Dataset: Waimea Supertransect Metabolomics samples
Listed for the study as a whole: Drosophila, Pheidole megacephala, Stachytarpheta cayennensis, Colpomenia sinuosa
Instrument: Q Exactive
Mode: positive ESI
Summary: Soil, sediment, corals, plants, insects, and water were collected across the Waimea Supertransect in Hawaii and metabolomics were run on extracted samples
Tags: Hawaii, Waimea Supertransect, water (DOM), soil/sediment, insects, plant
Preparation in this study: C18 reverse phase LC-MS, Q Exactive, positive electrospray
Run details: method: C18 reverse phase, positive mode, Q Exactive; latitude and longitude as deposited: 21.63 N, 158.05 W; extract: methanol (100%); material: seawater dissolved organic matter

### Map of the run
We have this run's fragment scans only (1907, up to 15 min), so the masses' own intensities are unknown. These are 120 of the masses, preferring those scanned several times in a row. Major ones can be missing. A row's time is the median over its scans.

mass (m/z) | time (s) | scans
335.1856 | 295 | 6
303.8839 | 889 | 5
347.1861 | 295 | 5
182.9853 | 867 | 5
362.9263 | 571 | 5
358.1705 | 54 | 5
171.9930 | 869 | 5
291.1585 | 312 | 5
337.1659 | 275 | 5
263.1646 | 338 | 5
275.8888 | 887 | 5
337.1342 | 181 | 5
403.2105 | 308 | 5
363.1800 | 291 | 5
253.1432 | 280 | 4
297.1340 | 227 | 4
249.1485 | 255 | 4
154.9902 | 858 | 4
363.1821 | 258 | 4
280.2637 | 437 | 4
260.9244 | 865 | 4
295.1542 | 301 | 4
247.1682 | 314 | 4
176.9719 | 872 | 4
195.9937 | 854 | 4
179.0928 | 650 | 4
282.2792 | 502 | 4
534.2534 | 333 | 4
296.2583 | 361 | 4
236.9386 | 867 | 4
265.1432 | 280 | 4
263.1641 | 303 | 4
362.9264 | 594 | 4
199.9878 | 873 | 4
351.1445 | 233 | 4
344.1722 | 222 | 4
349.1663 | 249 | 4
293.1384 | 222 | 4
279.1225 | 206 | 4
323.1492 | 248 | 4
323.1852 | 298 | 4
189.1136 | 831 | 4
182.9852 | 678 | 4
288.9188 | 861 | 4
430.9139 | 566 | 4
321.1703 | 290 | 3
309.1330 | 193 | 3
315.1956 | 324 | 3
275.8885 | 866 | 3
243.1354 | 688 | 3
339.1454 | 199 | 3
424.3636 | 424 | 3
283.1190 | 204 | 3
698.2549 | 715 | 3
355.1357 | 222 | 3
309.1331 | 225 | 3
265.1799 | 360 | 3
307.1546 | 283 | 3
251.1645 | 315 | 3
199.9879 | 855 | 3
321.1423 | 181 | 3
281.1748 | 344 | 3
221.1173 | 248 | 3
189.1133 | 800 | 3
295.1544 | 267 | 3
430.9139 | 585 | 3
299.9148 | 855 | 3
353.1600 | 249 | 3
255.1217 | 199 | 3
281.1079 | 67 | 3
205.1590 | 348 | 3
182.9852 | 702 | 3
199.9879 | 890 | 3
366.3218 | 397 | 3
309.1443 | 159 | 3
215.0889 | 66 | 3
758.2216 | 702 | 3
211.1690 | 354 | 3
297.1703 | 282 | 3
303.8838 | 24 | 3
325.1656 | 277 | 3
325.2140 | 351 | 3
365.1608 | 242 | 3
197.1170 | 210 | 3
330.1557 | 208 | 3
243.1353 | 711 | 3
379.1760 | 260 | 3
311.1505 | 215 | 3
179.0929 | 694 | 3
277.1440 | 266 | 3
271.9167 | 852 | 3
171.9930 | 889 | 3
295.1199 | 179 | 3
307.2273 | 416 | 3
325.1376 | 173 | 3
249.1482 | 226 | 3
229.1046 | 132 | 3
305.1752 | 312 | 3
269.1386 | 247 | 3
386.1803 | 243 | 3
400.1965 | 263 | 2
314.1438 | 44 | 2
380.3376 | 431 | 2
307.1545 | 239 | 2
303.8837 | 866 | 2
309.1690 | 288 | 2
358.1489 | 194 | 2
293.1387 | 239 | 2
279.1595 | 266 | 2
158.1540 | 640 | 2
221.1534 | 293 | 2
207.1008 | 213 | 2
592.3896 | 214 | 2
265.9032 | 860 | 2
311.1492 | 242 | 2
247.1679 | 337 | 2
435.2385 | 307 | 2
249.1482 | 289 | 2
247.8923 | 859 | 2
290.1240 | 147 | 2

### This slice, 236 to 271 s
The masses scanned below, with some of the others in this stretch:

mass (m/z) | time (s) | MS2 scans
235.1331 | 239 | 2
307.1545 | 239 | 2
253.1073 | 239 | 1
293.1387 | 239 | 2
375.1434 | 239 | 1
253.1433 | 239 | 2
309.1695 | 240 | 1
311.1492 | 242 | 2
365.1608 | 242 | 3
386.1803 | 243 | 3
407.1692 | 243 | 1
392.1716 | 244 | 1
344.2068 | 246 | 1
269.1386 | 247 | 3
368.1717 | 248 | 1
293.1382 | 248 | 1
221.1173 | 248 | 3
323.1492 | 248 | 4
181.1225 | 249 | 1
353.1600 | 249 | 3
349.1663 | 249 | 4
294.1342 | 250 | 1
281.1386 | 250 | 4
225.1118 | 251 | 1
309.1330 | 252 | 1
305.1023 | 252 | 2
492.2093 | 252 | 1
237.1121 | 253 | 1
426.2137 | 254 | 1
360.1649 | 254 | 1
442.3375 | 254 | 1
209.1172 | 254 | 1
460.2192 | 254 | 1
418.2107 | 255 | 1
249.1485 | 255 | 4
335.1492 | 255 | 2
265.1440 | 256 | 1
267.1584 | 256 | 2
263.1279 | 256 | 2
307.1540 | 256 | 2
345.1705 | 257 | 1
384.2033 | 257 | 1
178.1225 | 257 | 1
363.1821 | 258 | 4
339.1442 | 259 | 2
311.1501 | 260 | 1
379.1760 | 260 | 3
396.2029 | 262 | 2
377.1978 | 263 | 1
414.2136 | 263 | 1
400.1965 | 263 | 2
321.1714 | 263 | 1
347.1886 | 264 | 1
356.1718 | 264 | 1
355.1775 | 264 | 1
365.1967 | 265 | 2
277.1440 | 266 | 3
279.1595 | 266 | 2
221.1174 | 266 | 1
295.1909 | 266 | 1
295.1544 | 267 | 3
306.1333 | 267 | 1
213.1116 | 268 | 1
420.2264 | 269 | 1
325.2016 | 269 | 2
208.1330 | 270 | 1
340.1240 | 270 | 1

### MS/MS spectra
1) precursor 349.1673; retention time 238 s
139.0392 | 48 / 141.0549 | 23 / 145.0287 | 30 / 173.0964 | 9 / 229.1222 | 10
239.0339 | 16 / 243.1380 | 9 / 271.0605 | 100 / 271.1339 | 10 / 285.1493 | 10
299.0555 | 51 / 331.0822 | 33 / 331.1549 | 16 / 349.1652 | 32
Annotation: Unassigned.

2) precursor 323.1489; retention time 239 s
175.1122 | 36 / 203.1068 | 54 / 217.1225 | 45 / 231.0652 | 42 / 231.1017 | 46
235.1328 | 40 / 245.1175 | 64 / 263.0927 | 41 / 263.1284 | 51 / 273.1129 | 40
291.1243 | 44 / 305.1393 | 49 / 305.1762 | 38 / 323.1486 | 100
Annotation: The ion is C17H23O6+. Confidence 1.00.
Peak assignments: 323.1486 C17H23O6+ (precursor); 305.1393 C17H21O5+ loss of H2O; 291.1243 C16H19O5+ loss of CH4O; 273.1129 C16H17O4+; 263.1284 C15H19O4+ loss of C2H4O2; 263.0927 C14H15O5+ loss of C3H8O; 245.1175 C15H17O3+ loss of C2H6O3; 231.1017 C14H15O3+ loss of C3H8O3; 217.1225 C14H17O2+ loss of C3H6O4; 203.1068 C13H15O2+ loss of C4H8O4; 175.1122 C12H15O+ loss of C5H8O5

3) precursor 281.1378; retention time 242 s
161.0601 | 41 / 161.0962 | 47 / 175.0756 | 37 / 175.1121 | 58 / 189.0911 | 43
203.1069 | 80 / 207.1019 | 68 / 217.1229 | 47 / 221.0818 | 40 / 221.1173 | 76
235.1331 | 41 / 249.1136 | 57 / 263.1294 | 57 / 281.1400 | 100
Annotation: The ion is C15H21O5+. Confidence 1.00.
Peak assignments: 281.1400 C15H21O5+ (precursor); 263.1294 C15H19O4+ loss of H2O; 249.1136 C14H17O4+ loss of CH4O; 235.1331 C14H19O3+ loss of CH2O2; 221.1173 C13H17O3+ loss of C2H4O2; 221.0818 C12H13O4+ loss of C3H8O; 217.1229 C14H17O2+ loss of CH2O2 + H2O; 207.1019 C12H15O3+ loss of C3H6O2; 203.1069 C13H15O2+ loss of C2H6O3; 189.0911 C12H13O2+ loss of C3H8O3; 175.1121 C12H15O+ loss of C3H6O4; 175.0756 C11H11O2+ loss of C4H10O3; 161.0962 C11H13O+ loss of C4H8O4; 161.0601 C10H9O2+ loss of C5H12O3

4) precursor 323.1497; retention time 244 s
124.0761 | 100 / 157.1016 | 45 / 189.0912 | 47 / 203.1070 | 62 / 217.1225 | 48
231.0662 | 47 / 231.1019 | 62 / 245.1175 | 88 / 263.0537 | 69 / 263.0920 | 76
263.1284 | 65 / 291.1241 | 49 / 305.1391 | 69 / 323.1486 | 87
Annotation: Likely formula C17H22O6 ([M+H]+, ion C17H23O6+). Confidence 0.82.
Peak assignments: 323.1486 C17H23O6+ (precursor); 305.1391 C17H21O5+ loss of H2O; 291.1241 C16H19O5+ loss of CH4O; 263.1284 C15H19O4+ loss of C2H4O2; 263.0920 C14H15O5+ loss of C3H8O; 245.1175 C15H17O3+ loss of C2H6O3; 231.1019 C14H15O3+ loss of C3H8O3; 217.1225 C14H17O2+ loss of C3H6O4; 203.1070 C13H15O2+ loss of C4H8O4; 189.0912 C12H13O2+ loss of C5H10O4; 157.1016 C12H13+ loss of C5H10O6

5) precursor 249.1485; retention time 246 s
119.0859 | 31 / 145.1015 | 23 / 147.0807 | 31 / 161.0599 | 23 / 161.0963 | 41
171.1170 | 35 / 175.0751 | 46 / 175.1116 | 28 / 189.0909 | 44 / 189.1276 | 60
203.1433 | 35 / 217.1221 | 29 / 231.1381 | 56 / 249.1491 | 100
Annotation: Likely formula C15H20O3 ([M+H]+, ion C15H21O3+). Confidence 0.84.
Peak assignments: 249.1491 C15H21O3+ (precursor); 231.1381 C15H19O2+ loss of H2O; 203.1433 C14H19O+ loss of CH2O2; 189.1276 C13H17O+ loss of C2H4O2; 189.0909 C12H13O2+ loss of C3H8O; 175.1116 C12H15O+ loss of C3H6O2; 171.1170 C13H15+ loss of C2H6O3; 161.0963 C11H13O+ loss of C4H8O2; 161.0599 C10H9O2+ loss of C5H12O; 147.0807 C10H11O+ loss of C5H10O2; 145.1015 C11H13+ loss of C4H8O3; 119.0859 C9H11+ loss of C6H10O3

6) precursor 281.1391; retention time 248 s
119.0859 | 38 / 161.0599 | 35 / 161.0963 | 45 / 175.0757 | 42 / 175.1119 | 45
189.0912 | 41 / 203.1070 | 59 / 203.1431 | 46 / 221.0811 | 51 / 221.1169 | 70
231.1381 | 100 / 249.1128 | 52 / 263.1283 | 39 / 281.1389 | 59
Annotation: The ion is C15H21O5+. Confidence 1.00.
Peak assignments: 281.1389 C15H21O5+ (precursor); 263.1283 C15H19O4+ loss of H2O; 249.1128 C14H17O4+ loss of CH4O; 221.0811 C12H13O4+ loss of C3H8O; 203.1431 C14H19O+ loss of CH2O4; 203.1070 C13H15O2+ loss of C2H6O3; 189.0912 C12H13O2+ loss of C3H8O3; 175.1119 C12H15O+ loss of C3H6O4; 175.0757 C11H11O2+ loss of C4H10O3; 161.0963 C11H13O+ loss of C4H8O4; 161.0599 C10H9O2+ loss of C5H12O3; 119.0859 C9H11+ loss of C6H10O5

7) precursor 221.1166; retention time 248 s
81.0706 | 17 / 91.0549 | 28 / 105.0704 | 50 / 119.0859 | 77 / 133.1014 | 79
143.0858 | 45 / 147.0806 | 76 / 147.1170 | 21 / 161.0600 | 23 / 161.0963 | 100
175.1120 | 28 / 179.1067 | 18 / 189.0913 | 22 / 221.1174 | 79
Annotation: The ion is C13H17O3+. Confidence 1.00.
Peak assignments: 221.1174 C13H17O3+ (precursor); 189.0913 C12H13O2+ loss of CH4O; 179.1067 C11H15O2+ loss of C2H2O; 175.1120 C12H15O+ loss of CH2O2; 161.0963 C11H13O+ loss of C2H4O2; 161.0600 C10H9O2+ loss of C3H8O; 147.1170 C11H15+ loss of C2H2O3; 147.0806 C10H11O+ loss of C3H6O2; 143.0858 C11H11+ loss of C2H6O3; 133.1014 C10H13+ loss of C3H4O3; 119.0859 C9H11+ loss of C4H6O3; 105.0704 C8H9+ loss of C5H8O3; 91.0549 C7H7+ loss of C6H10O3; 81.0706 C6H9+ loss of C7H8O3

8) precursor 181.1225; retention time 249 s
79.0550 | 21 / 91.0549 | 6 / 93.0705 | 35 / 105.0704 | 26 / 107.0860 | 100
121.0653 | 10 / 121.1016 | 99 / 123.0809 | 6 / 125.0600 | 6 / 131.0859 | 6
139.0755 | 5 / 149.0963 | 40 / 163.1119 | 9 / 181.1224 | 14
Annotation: The ion is C11H17O2+. Confidence 1.00.
Peak assignments: 181.1224 C11H17O2+ (precursor); 163.1119 C11H15O+ loss of H2O; 149.0963 C10H13O+ loss of CH4O; 139.0755 C8H11O2+ loss of C3H6; 131.0859 C10H11+; 125.0600 C7H9O2+ loss of C4H8; 123.0809 C8H11O+ loss of C3H6O; 121.1016 C9H13+ loss of C2H4O2; 121.0653 C8H9O+ loss of C3H8O; 107.0860 C8H11+ loss of C3H6O2; 105.0704 C8H9+ loss of C3H8O2; 93.0705 C7H9+ loss of C4H8O2; 91.0549 C7H7+ loss of C4H10O2; 79.0550 C6H7+ loss of C5H10O2

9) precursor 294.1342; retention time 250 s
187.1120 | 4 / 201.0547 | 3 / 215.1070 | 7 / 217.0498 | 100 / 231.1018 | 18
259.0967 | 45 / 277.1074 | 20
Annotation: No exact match. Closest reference: 3-(2,4-dihydroxypentyl)-8-hydroxy-6-methoxyisochromen-1-one, COc1cc(O)c2c(=O)oc(CC(O)CC(C)O)cc2c1 ([M+NH4]+ 312.1442), shifted by -18.0106 (-H2O). That gives C15H20NO5+. Treat the relationship as a lead only.
Peak assignments: 277.1074 C15H17O5+ loss of NH3; 259.0967 C15H15O4+ loss of H2O + NH3; 231.1018 C14H15O3+ loss of CH5NO2; 217.0498 C12H9O4+; 215.1070 C14H15O2+ loss of CH5NO3; 201.0547 C12H9O3+

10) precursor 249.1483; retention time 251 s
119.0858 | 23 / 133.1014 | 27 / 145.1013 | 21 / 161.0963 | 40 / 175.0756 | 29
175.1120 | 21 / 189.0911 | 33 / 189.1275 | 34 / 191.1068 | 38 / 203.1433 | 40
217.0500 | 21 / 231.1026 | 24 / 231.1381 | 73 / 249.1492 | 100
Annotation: The ion is C15H21O3+. Confidence 1.00. Likely class: Prenol lipids.
Peak assignments: 249.1492 C15H21O3+ (precursor); 231.1381 C15H19O2+ loss of H2O; 203.1433 C14H19O+ loss of CH2O2; 191.1068 C12H15O2+ loss of C3H6O; 189.1275 C13H17O+ loss of C2H4O2; 189.0911 C12H13O2+ loss of C3H8O; 175.1120 C12H15O+ loss of C3H6O2; 175.0756 C11H11O2+ loss of C4H10O; 161.0963 C11H13O+ loss of C4H8O2; 145.1013 C11H13+ loss of C4H8O3; 133.1014 C10H13+ loss of C5H8O3; 119.0858 C9H11+ loss of C6H10O3

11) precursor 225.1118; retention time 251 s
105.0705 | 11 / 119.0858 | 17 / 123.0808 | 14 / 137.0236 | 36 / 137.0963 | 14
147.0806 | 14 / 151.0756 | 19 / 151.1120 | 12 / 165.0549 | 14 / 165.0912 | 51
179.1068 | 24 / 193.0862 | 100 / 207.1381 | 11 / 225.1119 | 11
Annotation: The ion is C12H17O4+. Confidence 1.00.
Peak assignments: 225.1119 C12H17O4+ (precursor); 193.0862 C11H13O3+ loss of CH4O; 179.1068 C11H15O2+ loss of CH2O2; 165.0912 C10H13O2+ loss of C2H4O2; 165.0549 C9H9O3+ loss of C3H8O; 151.1120 C10H15O+ loss of C2H2O3; 151.0756 C9H11O2+ loss of C3H6O2; 147.0806 C10H11O+ loss of C2H6O3; 137.0963 C9H13O+ loss of C3H4O3; 137.0236 C7H5O3+ loss of C5H12O; 123.0808 C8H11O+ loss of C4H6O3; 119.0858 C9H11+ loss of C3H6O4; 105.0705 C8H9+ loss of C4H8O4

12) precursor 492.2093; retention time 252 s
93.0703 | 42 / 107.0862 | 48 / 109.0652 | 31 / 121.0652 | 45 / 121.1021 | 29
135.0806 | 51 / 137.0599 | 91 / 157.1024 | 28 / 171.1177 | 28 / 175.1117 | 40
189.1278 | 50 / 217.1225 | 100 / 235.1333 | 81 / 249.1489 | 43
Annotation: By mass alone: 171.1177 C13H15+, 157.1024 C12H13+, 121.1021 C9H13+, 121.0652 C8H9O+, 109.0652 C7H9O+, 107.0862 C8H11+, 93.0703 C7H9+. Ranked ion formulas (unconfirmed): C21H34NO12+ 0.27.

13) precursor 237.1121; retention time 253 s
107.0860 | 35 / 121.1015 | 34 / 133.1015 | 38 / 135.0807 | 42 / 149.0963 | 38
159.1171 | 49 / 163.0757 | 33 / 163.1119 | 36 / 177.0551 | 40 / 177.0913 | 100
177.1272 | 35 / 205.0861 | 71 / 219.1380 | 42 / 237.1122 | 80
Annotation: The ion is C13H17O4+. Confidence 1.00.
Peak assignments: 237.1122 C13H17O4+ (precursor); 205.0861 C12H13O3+ loss of CH4O; 177.0913 C11H13O2+ loss of C2H4O2; 177.0551 C10H9O3+ loss of C3H8O; 163.1119 C11H15O+ loss of C2H2O3; 163.0757 C10H11O2+ loss of C3H6O2; 159.1171 C12H15+ loss of CH2O4; 149.0963 C10H13O+ loss of C3H4O3; 135.0807 C9H11O+ loss of C4H6O3; 133.1015 C10H13+ loss of C3H4O4; 121.1015 C9H13+ loss of C4H4O4; 107.0860 C8H11+ loss of C5H6O4

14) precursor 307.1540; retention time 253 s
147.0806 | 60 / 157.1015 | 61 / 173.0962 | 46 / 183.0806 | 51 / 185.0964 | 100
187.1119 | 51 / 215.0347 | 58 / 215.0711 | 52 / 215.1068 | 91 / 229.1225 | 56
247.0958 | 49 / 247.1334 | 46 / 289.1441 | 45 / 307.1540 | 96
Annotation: The ion is C17H23O5+. Confidence 0.99.
Peak assignments: 307.1540 C17H23O5+ (precursor); 289.1441 C17H21O4+ loss of H2O; 247.1334 C15H19O3+ loss of C2H4O2; 229.1225 C15H17O2+ loss of C2H6O3; 215.1068 C14H15O2+ loss of C3H8O3; 187.1119 C13H15O+ loss of C4H8O4; 185.0964 C13H13O+ loss of C4H10O4; 173.0962 C12H13O+ loss of C5H10O4; 157.1015 C12H13+ loss of C5H10O5; 147.0806 C10H11O+ loss of C7H12O4

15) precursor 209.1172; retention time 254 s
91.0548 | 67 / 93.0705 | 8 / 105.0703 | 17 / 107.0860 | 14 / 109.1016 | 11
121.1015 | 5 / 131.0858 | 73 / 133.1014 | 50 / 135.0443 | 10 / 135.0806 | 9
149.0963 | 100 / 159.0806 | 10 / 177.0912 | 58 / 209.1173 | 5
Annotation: The ion is C12H17O3+. Confidence 1.00.
Peak assignments: 209.1173 C12H17O3+ (precursor); 177.0912 C11H13O2+ loss of CH4O; 159.0806 C11H11O+; 149.0963 C10H13O+ loss of C2H4O2; 135.0806 C9H11O+ loss of C3H6O2; 135.0443 C8H7O2+ loss of C4H10O; 133.1014 C10H13+ loss of C2H4O3; 131.0858 C10H11+ loss of C2H6O3; 121.1015 C9H13+ loss of C3H4O3; 109.1016 C8H13+ loss of C4H4O3; 107.0860 C8H11+ loss of C4H6O3; 105.0703 C8H9+ loss of C4H8O3; 93.0705 C7H9+ loss of C5H8O3; 91.0548 C7H7+ loss of C5H10O3

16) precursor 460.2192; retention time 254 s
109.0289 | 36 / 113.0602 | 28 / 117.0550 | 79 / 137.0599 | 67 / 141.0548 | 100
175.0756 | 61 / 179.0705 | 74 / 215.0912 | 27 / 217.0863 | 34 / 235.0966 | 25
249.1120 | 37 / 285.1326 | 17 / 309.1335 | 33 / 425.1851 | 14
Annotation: Losses from the precursor: H2O + NH3 to 425.1851. By mass alone: 117.0550 C5H9O3+, 113.0602 C6H9O2+, 109.0289 C6H5O2+.

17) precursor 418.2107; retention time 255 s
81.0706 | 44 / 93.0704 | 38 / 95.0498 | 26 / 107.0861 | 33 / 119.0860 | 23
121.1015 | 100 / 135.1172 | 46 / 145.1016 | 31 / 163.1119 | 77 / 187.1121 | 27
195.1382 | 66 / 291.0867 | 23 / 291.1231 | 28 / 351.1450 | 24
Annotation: By mass alone: 145.1016 C11H13+, 135.1172 C10H15+, 121.1015 C9H13+, 119.0860 C9H11+, 107.0861 C8H11+, 95.0498 C6H7O+, 93.0704 C7H9+, 81.0706 C6H9+.

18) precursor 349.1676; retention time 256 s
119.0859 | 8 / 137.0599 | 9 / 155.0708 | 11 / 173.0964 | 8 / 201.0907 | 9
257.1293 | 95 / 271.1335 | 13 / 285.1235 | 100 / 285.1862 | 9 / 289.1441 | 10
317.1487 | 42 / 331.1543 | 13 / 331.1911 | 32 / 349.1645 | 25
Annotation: By mass alone: 155.0708 C8H11O3+, 119.0859 C9H11+.

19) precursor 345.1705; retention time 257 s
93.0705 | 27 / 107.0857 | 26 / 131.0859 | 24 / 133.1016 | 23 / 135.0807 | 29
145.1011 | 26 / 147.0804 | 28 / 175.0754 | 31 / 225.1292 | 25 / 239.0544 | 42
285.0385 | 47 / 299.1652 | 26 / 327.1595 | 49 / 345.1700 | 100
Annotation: The ion is C20H25O5+. Confidence 0.99.
Peak assignments: 345.1700 C20H25O5+ (precursor); 327.1595 C20H23O4+ loss of H2O; 299.1652 C19H23O3+ loss of CH2O2; 225.1292 C16H17O+ loss of C4H8O4; 175.0754 C11H11O2+ loss of C9H14O3; 147.0804 C10H11O+ loss of C10H14O4; 145.1011 C11H13+; 135.0807 C9H11O+; 133.1016 C10H13+; 131.0859 C10H11+; 107.0857 C8H11+; 93.0705 C7H9+
Possible structures for C20H24O5 [M+H]+ (probability): C=C(C)C1CCC2=CC(OC2=O)C2(C)CC2C(=O)C=C(C)C(=O)C1O (0.06); Eriocalyxin A, CC1C(=O)C23CC1CCC2C1(COC3=O)C(=O)C=CC(C)(C)C1C=O (0.06); C=C(C)C1CCC2=CC(CC(C)=CC(=O)C3OC3(C)C(=O)C1)OC2=O (0.04); none of these (0.84)

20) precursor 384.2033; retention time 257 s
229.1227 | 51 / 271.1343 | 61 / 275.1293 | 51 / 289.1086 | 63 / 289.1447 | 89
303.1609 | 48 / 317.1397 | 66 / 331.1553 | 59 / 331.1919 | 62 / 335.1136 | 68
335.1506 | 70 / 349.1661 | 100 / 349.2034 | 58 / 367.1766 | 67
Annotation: Likely formula C19H26O7 ([M+NH4]+, ion C19H30NO7+). Confidence 0.98.
Peak assignments: 367.1766 C19H27O7+ loss of NH3; 349.1661 C19H25O6+ loss of H2O + NH3; 335.1506 C18H23O6+; 331.1553 C19H23O5+ loss of 2 H2O + NH3; 317.1397 C18H21O5+; 303.1609 C18H23O4+; 289.1447 C17H21O4+; 289.1086 C16H17O5+; 275.1293 C16H19O4+; 271.1343 C17H19O3+

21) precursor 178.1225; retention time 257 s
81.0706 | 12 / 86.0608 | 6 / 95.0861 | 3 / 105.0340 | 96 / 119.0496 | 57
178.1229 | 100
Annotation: The ion is C11H16NO+. Confidence 1.00. Likely class: Benzene and substituted derivatives.
Peak assignments: 178.1229 C11H16NO+ (precursor); 119.0496 C8H7O+ loss of C3H9N; 105.0340 C7H5O+ loss of C4H11N; 86.0608 C4H8NO+ loss of C7H8; 81.0706 C6H9+ loss of C5H7NO

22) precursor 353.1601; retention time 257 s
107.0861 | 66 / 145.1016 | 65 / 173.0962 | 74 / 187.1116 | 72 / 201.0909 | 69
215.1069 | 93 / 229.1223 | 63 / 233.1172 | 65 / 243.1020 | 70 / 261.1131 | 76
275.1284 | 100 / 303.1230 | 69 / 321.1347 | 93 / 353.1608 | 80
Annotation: Ion formula probably C18H25O7+. Confidence 0.80.
Peak assignments: 353.1608 C18H25O7+ (precursor); 321.1347 C17H21O6+ loss of CH4O; 303.1230 C17H19O5+; 275.1284 C16H19O4+ loss of C2H6O3; 261.1131 C15H17O4+ loss of C3H8O3; 243.1020 C15H15O3+; 215.1069 C14H15O2+ loss of C4H10O5; 187.1116 C13H15O+ loss of C5H10O6; 173.0962 C12H13O+ loss of C6H12O6; 145.1016 C11H13+; 107.0861 C8H11+

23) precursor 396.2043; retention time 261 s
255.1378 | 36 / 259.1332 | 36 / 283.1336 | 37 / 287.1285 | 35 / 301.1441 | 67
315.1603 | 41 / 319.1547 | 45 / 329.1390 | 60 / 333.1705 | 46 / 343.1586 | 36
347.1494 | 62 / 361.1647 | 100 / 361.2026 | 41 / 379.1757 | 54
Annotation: Unassigned.

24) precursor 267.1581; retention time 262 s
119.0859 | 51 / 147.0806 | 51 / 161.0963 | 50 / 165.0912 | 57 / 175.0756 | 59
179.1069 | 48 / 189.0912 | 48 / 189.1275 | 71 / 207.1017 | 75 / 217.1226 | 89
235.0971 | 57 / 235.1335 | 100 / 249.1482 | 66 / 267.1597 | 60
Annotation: The ion is C15H23O4+. Confidence 1.00.
Peak assignments: 267.1597 C15H23O4+ (precursor); 235.1335 C14H19O3+ loss of CH4O; 217.1226 C14H17O2+; 207.1017 C12H15O3+ loss of C3H8O; 189.1275 C13H17O+ loss of C2H6O3; 189.0912 C12H13O2+; 179.1069 C11H15O2+ loss of C4H8O2; 165.0912 C10H13O2+ loss of C5H10O2; 161.0963 C11H13O+ loss of C4H10O3; 147.0806 C10H11O+ loss of C5H12O3; 119.0859 C9H11+ loss of C6H12O4

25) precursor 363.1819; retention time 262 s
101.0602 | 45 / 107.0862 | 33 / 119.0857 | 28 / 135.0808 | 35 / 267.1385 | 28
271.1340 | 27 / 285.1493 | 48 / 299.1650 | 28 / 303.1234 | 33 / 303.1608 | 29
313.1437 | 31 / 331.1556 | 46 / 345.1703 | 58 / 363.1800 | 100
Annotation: Ion formula probably C20H27O6+. A better scan would help confirm this. Confidence 0.63.
Peak assignments: 363.1800 C20H27O6+ (precursor); 345.1703 C20H25O5+ loss of H2O; 331.1556 C19H23O5+ loss of CH4O; 313.1437 C19H21O4+; 303.1608 C18H23O4+ loss of C2H4O2; 303.1234 C17H19O5+ loss of C3H8O; 299.1650 C19H23O3+ loss of CH2O2 + H2O; 285.1493 C18H21O3+ loss of C2H6O3; 271.1340 C17H19O3+ loss of C3H8O3; 267.1385 C18H19O2+; 135.0808 C9H11O+; 119.0857 C9H11+; 107.0862 C8H11+; 101.0602 C5H9O2+

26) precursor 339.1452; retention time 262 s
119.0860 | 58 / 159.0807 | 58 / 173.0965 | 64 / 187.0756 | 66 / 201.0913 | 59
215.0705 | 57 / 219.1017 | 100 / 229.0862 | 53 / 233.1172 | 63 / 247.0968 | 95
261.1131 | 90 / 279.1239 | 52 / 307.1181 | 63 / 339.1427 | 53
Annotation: Likely formula C17H22O7 ([M+H]+, ion C17H23O7+). Confidence 0.87.
Peak assignments: 339.1427 C17H23O7+ (precursor); 307.1181 C16H19O6+ loss of CH4O; 279.1239 C15H19O5+ loss of C2H4O2; 261.1131 C15H17O4+ loss of C2H6O3; 247.0968 C14H15O4+ loss of C3H8O3; 229.0862 C14H13O3+; 219.1017 C13H15O3+ loss of C4H8O4; 201.0913 C13H13O2+ loss of C4H10O5; 187.0756 C12H11O2+ loss of C5H12O5; 173.0965 C12H13O+ loss of C5H10O6; 159.0807 C11H11O+ loss of C6H12O6; 119.0860 C9H11+

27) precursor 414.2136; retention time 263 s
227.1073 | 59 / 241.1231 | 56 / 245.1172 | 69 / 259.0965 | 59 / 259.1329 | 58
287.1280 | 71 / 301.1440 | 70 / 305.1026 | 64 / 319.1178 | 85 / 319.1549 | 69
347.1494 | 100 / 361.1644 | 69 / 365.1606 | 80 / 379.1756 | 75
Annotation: Likely formula C20H28O8 ([M+NH4]+, ion C20H32NO8+). Confidence 0.95.
Peak assignments: 379.1756 C20H27O7+ loss of H2O + NH3; 365.1606 C19H25O7+; 347.1494 C19H23O6+; 319.1549 C18H23O5+; 319.1178 C17H19O6+; 301.1440 C18H21O4+; 287.1280 C17H19O4+; 227.1073 C15H15O2+

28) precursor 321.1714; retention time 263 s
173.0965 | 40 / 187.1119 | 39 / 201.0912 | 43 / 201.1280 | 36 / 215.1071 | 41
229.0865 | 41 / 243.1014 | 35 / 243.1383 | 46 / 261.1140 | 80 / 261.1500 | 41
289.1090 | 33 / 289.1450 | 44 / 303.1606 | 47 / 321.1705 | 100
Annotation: The ion is C18H25O5+. Confidence 0.99.
Peak assignments: 321.1705 C18H25O5+ (precursor); 303.1606 C18H23O4+ loss of H2O; 289.1450 C17H21O4+ loss of CH4O; 261.1500 C16H21O3+ loss of C2H4O2; 261.1140 C15H17O4+ loss of C3H8O; 243.1383 C16H19O2+ loss of C2H6O3; 215.1071 C14H15O2+ loss of C4H10O3; 201.1280 C14H17O+ loss of C4H8O4; 201.0912 C13H13O2+ loss of C5H12O3; 187.1119 C13H15O+ loss of C5H10O4; 173.0965 C12H13O+ loss of C6H12O4

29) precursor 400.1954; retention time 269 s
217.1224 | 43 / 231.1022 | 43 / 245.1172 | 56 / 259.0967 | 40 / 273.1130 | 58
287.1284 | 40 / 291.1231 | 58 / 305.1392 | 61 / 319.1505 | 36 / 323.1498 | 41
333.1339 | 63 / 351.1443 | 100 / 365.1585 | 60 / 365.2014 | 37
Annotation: Likely formula C19H26O8 ([M+NH4]+, ion C19H30NO8+). Confidence 0.98.
Peak assignments: 351.1443 C18H23O7+; 333.1339 C18H21O6+; 323.1498 C17H23O6+ loss of C2H7NO2; 305.1392 C17H21O5+; 291.1231 C16H19O5+; 287.1284 C17H19O4+; 273.1130 C16H17O4+; 217.1224 C14H17O2+ loss of C5H13NO6

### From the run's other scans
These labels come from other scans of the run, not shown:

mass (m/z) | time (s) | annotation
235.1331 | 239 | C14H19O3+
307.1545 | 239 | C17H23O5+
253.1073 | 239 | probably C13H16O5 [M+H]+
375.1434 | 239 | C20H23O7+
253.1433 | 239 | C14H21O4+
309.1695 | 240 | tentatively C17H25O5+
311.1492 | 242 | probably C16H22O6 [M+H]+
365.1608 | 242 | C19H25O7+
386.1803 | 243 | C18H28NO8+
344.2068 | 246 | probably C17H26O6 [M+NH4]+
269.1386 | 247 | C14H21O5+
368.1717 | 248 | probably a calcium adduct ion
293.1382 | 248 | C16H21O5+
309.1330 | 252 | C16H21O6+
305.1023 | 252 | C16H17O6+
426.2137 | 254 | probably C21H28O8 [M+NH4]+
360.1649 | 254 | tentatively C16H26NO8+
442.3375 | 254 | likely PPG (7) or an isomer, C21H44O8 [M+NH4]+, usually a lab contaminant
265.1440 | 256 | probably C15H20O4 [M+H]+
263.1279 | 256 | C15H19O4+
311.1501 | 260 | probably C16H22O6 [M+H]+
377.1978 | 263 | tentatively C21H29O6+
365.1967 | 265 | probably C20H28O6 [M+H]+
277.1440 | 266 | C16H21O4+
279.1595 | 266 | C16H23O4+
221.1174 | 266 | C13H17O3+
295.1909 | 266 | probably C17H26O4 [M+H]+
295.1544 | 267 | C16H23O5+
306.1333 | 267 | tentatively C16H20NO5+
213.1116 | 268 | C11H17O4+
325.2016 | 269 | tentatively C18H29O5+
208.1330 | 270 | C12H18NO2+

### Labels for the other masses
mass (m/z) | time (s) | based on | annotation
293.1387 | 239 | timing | probably [M+H-H2O]+ of the molecule that gives 311.1492 (C16H22O6)
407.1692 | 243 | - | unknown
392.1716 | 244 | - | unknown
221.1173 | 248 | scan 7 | C13H17O3+
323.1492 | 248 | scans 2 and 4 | probably C17H22O6 [M+H]+
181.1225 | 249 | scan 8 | C11H17O2+
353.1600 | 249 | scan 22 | tentatively C18H25O7+
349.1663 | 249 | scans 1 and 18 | unknown
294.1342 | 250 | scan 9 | C15H20NO5+
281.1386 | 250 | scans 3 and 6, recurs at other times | C15H21O5+ (perhaps background, or a peak's tail)
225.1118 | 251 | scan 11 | C12H17O4+
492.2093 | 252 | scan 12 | unknown
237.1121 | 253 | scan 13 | C13H17O4+
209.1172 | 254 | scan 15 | C12H17O3+
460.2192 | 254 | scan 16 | unknown
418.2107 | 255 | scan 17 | unknown
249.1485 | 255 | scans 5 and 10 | probably C15H20O3 [M+H]+
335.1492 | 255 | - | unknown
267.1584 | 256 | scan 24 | C15H23O4+
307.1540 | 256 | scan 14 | C17H23O5+
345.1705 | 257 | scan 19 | C20H25O5+
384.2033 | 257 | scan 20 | probably C19H26O7 [M+NH4]+
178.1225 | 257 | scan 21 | C11H16NO+
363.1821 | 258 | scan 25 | tentatively C20H27O6+
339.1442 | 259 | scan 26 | probably C17H22O7 [M+H]+
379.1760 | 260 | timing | probably [M+H-H2O]+ of the molecule that gives 414.2136 (C20H28O8)
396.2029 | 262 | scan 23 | unknown
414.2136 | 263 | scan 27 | probably C20H28O8 [M+NH4]+
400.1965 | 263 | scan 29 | probably C19H26O8 [M+NH4]+
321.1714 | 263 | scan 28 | C18H25O5+
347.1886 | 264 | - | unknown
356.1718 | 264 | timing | probably [M+NH4]+ of the molecule that gives 339.1442 (C17H22O7)
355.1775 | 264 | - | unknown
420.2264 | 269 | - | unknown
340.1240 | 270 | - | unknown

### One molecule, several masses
- At 242 s, 2 masses probably come from one molecule, C16H22O6: 311.1492 [M+H]+ and 293.1387 [M+H-H2O]+.
- At 259 s, 2 masses probably come from one molecule, C17H22O7: 339.1442 [M+H]+ and 356.1718 [M+NH4]+.
- At 263 s, 2 masses probably come from one molecule, C20H28O8: 414.2136 [M+NH4]+ and 379.1760 [M+H-H2O]+.